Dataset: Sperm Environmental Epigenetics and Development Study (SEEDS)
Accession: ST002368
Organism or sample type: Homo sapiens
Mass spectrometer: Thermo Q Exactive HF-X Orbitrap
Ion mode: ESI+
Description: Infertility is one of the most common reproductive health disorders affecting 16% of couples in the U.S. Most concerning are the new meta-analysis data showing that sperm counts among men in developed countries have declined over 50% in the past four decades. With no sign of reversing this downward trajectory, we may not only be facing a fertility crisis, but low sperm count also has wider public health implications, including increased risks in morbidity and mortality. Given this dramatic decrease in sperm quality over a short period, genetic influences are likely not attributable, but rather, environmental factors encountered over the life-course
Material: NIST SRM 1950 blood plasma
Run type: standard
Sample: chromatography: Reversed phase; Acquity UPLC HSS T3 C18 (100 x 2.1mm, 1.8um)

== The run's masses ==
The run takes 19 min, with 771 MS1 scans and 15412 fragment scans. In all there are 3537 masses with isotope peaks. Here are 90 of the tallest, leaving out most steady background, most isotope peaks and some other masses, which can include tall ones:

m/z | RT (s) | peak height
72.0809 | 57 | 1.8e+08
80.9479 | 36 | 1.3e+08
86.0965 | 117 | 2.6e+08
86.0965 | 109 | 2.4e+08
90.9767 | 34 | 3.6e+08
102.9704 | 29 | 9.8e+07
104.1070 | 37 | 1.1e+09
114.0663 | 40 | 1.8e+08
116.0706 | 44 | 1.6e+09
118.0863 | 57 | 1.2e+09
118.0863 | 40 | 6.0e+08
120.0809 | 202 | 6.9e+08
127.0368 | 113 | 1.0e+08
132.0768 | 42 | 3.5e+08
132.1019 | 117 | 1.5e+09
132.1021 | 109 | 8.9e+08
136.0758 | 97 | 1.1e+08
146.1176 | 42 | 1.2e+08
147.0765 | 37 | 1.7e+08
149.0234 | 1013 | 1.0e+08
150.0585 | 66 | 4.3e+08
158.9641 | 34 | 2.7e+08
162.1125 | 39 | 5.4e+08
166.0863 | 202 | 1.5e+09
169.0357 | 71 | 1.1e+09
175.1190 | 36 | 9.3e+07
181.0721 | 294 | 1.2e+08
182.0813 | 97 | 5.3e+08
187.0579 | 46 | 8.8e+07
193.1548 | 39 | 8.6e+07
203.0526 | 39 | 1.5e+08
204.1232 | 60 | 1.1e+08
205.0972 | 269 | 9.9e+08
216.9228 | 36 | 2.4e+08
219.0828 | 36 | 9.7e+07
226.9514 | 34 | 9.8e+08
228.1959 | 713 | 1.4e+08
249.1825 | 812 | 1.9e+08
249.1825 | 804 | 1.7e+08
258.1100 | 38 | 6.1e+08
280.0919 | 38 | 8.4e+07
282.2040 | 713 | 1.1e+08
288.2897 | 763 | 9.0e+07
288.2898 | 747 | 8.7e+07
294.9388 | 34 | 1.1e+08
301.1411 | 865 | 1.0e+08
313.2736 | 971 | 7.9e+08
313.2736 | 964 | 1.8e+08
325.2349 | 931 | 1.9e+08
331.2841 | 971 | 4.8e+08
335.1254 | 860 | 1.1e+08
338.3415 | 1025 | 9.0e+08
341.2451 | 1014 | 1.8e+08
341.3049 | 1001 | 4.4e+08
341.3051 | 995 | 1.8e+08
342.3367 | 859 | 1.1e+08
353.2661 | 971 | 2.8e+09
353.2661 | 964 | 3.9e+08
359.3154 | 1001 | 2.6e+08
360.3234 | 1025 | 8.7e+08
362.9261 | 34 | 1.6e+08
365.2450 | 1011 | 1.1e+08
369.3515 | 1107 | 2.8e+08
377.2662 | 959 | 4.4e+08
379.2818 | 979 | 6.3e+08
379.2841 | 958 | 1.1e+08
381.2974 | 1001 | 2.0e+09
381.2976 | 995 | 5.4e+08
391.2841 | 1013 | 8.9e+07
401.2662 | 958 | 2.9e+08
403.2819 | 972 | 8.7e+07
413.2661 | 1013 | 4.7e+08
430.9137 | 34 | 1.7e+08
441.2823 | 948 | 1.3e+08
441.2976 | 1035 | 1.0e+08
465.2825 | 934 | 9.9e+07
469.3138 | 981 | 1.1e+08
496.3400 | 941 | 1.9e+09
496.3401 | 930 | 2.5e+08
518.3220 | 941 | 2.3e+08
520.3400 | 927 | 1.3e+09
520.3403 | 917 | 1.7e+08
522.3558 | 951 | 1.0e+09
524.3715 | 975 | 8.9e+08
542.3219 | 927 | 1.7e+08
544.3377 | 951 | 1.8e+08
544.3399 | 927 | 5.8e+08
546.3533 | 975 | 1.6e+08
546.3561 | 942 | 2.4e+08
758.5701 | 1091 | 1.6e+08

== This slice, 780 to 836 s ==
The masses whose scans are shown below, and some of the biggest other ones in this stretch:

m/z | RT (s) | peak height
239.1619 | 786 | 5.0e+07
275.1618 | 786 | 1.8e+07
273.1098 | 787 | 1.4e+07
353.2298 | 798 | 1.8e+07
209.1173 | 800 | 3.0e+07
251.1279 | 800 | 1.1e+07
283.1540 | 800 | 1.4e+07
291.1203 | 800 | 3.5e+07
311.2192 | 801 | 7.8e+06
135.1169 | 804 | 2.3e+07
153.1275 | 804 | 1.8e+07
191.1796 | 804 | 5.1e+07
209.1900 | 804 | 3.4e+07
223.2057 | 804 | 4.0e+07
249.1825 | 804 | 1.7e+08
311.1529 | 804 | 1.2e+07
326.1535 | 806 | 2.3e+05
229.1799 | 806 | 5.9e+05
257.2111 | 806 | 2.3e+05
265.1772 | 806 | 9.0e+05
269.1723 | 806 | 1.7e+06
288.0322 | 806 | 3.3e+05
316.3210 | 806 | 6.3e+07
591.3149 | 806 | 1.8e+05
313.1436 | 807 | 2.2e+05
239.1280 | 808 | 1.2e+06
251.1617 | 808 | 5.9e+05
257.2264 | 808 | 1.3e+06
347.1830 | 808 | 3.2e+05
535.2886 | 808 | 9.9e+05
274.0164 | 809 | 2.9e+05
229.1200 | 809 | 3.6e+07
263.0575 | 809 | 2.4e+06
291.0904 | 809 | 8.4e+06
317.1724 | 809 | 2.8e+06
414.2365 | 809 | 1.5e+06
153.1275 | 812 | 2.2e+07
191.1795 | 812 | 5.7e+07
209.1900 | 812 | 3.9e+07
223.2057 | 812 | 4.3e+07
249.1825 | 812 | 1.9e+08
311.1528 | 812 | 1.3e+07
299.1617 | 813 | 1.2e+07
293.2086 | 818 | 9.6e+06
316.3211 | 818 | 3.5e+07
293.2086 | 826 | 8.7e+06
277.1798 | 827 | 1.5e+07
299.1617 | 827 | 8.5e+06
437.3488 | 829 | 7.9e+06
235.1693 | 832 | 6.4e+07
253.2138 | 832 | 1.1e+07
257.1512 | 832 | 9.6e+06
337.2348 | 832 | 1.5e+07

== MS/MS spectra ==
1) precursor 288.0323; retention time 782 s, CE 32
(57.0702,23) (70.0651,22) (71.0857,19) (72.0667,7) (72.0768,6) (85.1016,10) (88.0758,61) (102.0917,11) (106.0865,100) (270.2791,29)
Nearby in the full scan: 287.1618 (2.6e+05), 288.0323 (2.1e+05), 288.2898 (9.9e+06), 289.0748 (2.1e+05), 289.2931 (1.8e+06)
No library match. No confident formula. By mass alone: 85.1016 C6H13+, 71.0857 C5H11+, 70.0651 C4H8N+, 57.0702 C4H9+. The spectrum may be mixed.

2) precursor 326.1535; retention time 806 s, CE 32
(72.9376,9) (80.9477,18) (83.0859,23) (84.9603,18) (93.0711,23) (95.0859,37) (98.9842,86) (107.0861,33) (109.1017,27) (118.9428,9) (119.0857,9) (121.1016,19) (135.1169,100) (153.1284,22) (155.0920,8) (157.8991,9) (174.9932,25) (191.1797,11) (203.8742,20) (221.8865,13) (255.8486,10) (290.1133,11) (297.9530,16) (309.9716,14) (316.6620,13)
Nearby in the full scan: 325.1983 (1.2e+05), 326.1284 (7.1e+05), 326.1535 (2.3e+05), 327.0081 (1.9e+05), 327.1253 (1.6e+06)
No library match. No confident formula. By mass alone: 135.1169 C10H15+, 121.1016 C9H13+, 119.0857 C9H11+, 109.1017 C8H13+, 107.0861 C8H11+, 95.0859 C7H11+, 83.0859 C6H11+. The spectrum may be mixed.

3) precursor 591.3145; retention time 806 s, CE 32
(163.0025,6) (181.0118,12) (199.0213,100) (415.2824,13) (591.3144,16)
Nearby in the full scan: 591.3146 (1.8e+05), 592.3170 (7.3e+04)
[M+Na]+ of C30H48O10; a weak lead is chenodeoxycholoyl-24-O-(beta-glucuronate), CC(CCC(=O)OC1OC(C(=O)O)C(O)C(O)C1O)C1CCC2C3C(O)CC4CC(O)CCC4(C)C3CCC12C or something close to it. Estimated probability 0.51. Likely class: Steroids and steroid derivatives.
Possible structures for C30H48O10 [M+Na]+ (probability): chenodeoxycholoyl-24-O-(beta-glucuronate), CC(CCC(=O)OC1OC(C(=O)O)C(O)C(O)C1O)C1CCC2C3C(O)CC4CC(O)CCC4(C)C3CCC12C (0.24) | CC(CCC(=O)O)C1CCC2C3C(O)CC4CC(OC5OC(C(=O)O)C(O)C(O)C5O)CCC4(C)C3CCC12C (0.07) | hyodeoxycholoyl-24-O-(beta-glucuronate), CC(CCC(=O)OC1OC(C(=O)O)C(O)C(O)C1O)C1CCC2C3CC(O)C4CC(O)CCC4(C)C3CCC12C (0.06) | hyodeoxycholate 6-O-(beta-glucuronate), CC(CCC(=O)O)C1CCC2C3CC(OC4OC(C(=O)O)C(O)C(O)C4O)C4CC(O)CCC4(C)C3CCC12C (0.05) | something else (0.58)
Fragment ions: 181.0118 C6H6NaO5+ | 199.0213 C6H8NaO6+ | 415.2824 C24H40NaO4+ | 591.3144 C30H48NaO10+ (precursor)

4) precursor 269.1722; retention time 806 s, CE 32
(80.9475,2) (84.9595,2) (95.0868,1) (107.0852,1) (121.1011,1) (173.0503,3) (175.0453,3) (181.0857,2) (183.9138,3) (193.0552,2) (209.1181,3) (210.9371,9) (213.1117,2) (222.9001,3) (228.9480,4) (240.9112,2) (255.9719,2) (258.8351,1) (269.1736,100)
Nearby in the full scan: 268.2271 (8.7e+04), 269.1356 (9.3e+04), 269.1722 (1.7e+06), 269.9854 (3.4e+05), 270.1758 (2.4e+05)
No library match. No confident formula.

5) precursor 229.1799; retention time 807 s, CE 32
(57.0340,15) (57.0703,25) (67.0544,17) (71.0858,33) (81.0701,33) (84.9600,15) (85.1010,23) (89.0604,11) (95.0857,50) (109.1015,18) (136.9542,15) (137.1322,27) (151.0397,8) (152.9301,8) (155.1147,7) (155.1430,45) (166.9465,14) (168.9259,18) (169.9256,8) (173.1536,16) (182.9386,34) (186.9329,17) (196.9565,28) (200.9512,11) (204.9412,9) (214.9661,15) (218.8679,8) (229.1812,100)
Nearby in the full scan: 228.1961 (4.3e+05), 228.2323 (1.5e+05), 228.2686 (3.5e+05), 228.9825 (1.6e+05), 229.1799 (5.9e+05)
Probably MG 10:0, C13H26O4, as [M+H-H2O]+. Estimated probability 0.76. The spectrum may be mixed.
Fragment ions: 57.0340 C3H5O+ | 57.0703 C4H9+ | 67.0544 C5H7+ | 71.0858 C5H11+ | 81.0701 C6H9+ | 85.1010 C6H13+ | 95.0857 C7H11+ | 109.1015 C8H13+ | 137.1322 C10H17+ (loss of C3H8O3) | 155.1430 C10H19O+ (loss of C3H6O2) | 173.1536 C10H21O2+ (loss of C3H4O) | 229.1812 C13H25O3+ (precursor)

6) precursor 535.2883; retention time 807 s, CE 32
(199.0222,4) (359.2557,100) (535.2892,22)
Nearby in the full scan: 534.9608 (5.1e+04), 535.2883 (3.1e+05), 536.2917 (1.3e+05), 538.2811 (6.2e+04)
Best ion formula, uncertain: C27H44NaO9+. Estimated probability 0.79.
Fragment ions: 199.0222 C6H8NaO6+ | 359.2557 C21H36NaO3+ | 535.2892 C27H44NaO9+ (precursor)

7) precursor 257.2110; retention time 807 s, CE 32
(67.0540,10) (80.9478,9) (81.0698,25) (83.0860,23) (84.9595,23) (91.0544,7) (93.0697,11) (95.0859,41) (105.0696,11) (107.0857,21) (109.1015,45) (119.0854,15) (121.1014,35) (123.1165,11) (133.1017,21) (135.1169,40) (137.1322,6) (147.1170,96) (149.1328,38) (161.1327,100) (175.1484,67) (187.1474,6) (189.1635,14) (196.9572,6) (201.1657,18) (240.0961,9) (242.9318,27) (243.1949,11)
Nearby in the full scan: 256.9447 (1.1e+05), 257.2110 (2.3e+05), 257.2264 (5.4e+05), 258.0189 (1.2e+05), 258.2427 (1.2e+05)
Best ion formula, uncertain: C15H29O3+. Estimated probability 0.80. The spectrum may be mixed.
Possible structures for C15H28O3 [M+H]+ (probability): CC1CCC2C(C)CCC(C(C)CO)C2(O)CO1 (0.14) | CC(C)C(O)C1CCC2(C)C(O)CCC(C)(O)C12 (0.08) | CC1C(C)(O)CCC2C(C(C)(O)CO)CCC21C (0.05) | something else (0.73)
Fragment ions: 67.0540 C5H7+ | 81.0698 C6H9+ | 83.0860 C6H11+ | 91.0544 C7H7+ | 93.0697 C7H9+ | 95.0859 C7H11+ | 105.0696 C8H9+ | 107.0857 C8H11+ | 109.1015 C8H13+ | 119.0854 C9H11+ | 121.1014 C9H13+ | 123.1165 C9H15+ | 133.1017 C10H13+ | 135.1169 C10H15+ | 137.1322 C10H17+ | 161.1327 C12H17+ | 175.1484 C13H19+ | 187.1474 C14H19+ | 189.1635 C14H21+ | 243.1949 C14H27O3+ (loss of CH2)

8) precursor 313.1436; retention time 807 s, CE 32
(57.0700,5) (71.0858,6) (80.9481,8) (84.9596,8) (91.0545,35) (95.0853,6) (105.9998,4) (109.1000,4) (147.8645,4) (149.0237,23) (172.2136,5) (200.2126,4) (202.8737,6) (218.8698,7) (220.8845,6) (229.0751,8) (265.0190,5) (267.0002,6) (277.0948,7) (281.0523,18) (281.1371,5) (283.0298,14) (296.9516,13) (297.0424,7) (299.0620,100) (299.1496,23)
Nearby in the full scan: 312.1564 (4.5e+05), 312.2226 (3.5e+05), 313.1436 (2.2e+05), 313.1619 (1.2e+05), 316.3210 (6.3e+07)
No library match. No confident formula. By mass alone: 95.0853 C7H11+, 91.0545 C7H7+, 71.0858 C5H11+, 57.0700 C4H9+. The spectrum may be mixed.

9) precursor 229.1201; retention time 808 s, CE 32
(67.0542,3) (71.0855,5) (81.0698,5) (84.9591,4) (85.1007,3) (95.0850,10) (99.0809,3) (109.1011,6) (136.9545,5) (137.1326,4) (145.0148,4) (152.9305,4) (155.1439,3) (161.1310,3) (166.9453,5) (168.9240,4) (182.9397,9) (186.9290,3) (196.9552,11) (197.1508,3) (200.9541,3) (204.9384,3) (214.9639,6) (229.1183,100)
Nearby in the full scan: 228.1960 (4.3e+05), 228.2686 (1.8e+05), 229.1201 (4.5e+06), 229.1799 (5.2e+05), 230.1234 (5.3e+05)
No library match. No confident formula. By mass alone: 137.1326 C10H17+, 109.1011 C8H13+, 99.0809 C6H11O+, 85.1007 C6H13+, 81.0698 C6H9+, 71.0855 C5H11+, 67.0542 C5H7+.

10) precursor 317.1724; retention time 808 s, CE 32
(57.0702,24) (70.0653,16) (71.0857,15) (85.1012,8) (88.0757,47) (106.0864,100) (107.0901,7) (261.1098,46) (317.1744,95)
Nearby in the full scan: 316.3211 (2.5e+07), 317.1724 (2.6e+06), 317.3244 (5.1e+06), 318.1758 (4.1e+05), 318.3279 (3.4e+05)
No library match. No confident formula. Precursor loses C4H8 to 261.1098. By mass alone: 106.0864 C4H12NO2+, 88.0757 C4H10NO+, 85.1012 C6H13+, 71.0857 C5H11+, 70.0653 C4H8N+, 57.0702 C4H9+. The spectrum may be mixed.

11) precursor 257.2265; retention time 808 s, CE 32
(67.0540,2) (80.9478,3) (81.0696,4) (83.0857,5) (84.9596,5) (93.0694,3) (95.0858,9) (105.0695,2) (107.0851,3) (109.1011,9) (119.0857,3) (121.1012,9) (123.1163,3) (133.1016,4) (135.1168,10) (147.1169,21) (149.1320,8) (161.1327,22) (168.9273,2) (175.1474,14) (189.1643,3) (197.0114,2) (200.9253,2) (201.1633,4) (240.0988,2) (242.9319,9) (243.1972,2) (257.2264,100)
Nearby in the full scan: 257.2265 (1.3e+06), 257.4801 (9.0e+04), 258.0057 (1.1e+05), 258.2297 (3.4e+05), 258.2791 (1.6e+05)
The ion is C19H29+. Estimated probability 1.00.
Possible structures (probability): Androstane-3,17-diol, CC12CCC3C(CCC4CC(O)CCC43C)C1CCC2O as [M+H-2H2O]+ (0.08) | CC12CCCC1C1CC=C3CC(O)CCC3(C)C1CC2 as [M+H-H2O]+ (0.08) | CC12CCCC=C1CCC1C2CCC2(C)C(O)CCC12 as [M+H-H2O]+ (0.08) | something else (0.76)
Fragment ions: 67.0540 C5H7+ | 81.0696 C6H9+ | 83.0857 C6H11+ | 93.0694 C7H9+ | 95.0858 C7H11+ | 105.0695 C8H9+ | 107.0851 C8H11+ | 109.1011 C8H13+ | 119.0857 C9H11+ | 121.1012 C9H13+ | 123.1163 C9H15+ | 133.1016 C10H13+ | 135.1168 C10H15+ | 147.1169 C11H15+ | 149.1320 C11H17+ | 161.1327 C12H17+ (loss of C7H12) | 175.1474 C13H19+ (loss of C6H10) | 189.1643 C14H21+ (loss of C5H8) | 201.1633 C15H21+ (loss of C4H8) | 257.2264 C19H29+ (precursor)

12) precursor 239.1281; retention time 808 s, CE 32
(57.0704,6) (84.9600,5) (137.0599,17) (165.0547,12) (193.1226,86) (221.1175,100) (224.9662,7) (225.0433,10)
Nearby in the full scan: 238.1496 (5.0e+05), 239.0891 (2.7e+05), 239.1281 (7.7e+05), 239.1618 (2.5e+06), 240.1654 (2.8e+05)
Likely formula C13H18O4 ([M+H]+, ion C13H19O4+). Estimated probability 0.97.
Fragment ions: 57.0704 C4H9+ | 137.0599 C8H9O2+ | 165.0547 C9H9O3+ (loss of C4H10O) | 193.1226 C12H17O2+ (loss of CH2O2) | 221.1175 C13H17O3+ (loss of H2O)

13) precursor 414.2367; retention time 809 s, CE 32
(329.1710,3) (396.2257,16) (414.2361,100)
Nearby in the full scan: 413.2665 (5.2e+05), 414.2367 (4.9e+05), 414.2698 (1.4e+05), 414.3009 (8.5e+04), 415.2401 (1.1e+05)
Likely formula C21H33N3O4 ([M+Na]+, ion C21H33N3NaO4+). This ion alone may not settle the call. Estimated probability 0.70.
Fragment ions: 329.1710 C16H24N3NaO3+• | 396.2257 C21H31N3NaO3+ (loss of H2O) | 414.2361 C21H33N3NaO4+ (precursor)

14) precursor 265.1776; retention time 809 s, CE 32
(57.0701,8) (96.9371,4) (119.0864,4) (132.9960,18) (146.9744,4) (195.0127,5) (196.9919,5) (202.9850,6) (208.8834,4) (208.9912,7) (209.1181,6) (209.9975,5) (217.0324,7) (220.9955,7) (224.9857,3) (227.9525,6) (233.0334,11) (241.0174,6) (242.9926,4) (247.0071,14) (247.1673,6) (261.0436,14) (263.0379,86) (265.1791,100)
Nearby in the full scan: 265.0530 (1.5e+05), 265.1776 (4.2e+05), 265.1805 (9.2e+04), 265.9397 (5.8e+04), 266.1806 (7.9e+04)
Best ion formula, uncertain: C14H26NaO3+. This ion alone may not settle the call. The spectrum may be mixed.

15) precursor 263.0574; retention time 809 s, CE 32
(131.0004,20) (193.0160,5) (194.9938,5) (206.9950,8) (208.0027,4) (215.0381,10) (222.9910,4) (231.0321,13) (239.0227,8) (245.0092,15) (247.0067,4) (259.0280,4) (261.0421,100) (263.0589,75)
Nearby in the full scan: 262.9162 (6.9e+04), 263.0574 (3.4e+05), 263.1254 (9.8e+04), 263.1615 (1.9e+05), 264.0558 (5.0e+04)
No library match. Formula candidates: C13H12ClN2O2+ 0.19. The spectrum may be mixed.

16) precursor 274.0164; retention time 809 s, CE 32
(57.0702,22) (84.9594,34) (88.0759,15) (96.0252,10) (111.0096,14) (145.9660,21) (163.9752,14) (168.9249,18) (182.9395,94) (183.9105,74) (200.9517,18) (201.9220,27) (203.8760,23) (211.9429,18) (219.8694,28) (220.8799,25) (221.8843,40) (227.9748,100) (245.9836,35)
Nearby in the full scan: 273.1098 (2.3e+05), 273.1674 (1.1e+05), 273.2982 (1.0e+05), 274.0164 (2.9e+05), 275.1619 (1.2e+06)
Likely inorganic or metal-containing ion. Estimated probability 0.80.

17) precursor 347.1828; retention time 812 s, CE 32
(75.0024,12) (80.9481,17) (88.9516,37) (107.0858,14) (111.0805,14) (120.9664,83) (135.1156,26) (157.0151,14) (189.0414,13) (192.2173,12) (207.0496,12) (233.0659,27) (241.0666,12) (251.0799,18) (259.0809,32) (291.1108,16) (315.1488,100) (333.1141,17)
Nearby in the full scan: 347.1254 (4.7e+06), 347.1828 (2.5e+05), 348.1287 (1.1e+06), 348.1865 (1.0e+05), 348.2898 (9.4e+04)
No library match. No confident formula. By mass alone: 111.0805 C7H11O+, 107.0858 C8H11+. The spectrum may be mixed.

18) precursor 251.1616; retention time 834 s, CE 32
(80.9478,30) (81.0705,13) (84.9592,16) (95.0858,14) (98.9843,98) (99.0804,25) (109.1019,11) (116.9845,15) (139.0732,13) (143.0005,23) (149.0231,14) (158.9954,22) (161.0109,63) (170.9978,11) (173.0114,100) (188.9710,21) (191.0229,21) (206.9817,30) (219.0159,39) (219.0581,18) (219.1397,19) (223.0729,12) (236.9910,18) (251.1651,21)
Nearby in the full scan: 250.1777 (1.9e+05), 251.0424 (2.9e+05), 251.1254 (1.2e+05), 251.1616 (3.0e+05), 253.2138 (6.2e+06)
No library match. No confident formula. By mass alone: 99.0804 C6H11O+, 95.0858 C7H11+. The spectrum may be mixed.

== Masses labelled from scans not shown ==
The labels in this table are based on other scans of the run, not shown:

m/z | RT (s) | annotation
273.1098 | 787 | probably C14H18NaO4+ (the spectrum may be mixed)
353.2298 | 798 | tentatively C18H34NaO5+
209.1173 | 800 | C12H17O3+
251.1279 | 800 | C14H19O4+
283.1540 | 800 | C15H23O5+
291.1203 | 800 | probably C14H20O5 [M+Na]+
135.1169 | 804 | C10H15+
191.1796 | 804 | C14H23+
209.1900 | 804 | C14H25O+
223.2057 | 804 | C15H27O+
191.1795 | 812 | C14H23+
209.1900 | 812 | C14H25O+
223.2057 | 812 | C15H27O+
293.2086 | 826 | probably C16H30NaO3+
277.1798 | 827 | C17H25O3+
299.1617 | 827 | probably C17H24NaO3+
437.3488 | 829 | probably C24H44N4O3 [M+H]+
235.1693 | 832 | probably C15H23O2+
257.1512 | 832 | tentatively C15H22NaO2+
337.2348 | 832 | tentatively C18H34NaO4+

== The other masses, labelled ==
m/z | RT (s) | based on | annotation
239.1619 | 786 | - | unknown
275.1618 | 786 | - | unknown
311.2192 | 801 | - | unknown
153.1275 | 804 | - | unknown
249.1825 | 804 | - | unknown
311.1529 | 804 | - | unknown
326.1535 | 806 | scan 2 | unknown
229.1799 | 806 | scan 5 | likely MG 10:0, C13H26O4 [M+H-H2O]+ (the spectrum may be mixed)
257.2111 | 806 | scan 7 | tentatively C15H29O3+ (the spectrum may be mixed)
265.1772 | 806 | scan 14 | tentatively C14H26NaO3+ (the spectrum may be mixed)
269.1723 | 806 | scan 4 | unknown
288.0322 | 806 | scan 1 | unknown
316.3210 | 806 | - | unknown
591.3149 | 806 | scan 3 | tentatively chenodeoxycholoyl-24-O-(beta-glucuronate) or an isomer, C30H48O10 [M+Na]+
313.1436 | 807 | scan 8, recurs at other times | unknown (perhaps background, or a peak's tail)
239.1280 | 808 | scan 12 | probably C13H18O4 [M+H]+
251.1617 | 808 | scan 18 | unknown
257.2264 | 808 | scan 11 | C19H29+
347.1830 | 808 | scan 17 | unknown
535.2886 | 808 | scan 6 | tentatively C27H44NaO9+
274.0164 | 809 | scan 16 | probably an inorganic or metal-containing ion
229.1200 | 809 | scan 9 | unknown
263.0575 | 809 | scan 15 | unknown
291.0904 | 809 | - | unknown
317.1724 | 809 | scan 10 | unknown
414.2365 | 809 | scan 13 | probably C21H33N3O4 [M+Na]+
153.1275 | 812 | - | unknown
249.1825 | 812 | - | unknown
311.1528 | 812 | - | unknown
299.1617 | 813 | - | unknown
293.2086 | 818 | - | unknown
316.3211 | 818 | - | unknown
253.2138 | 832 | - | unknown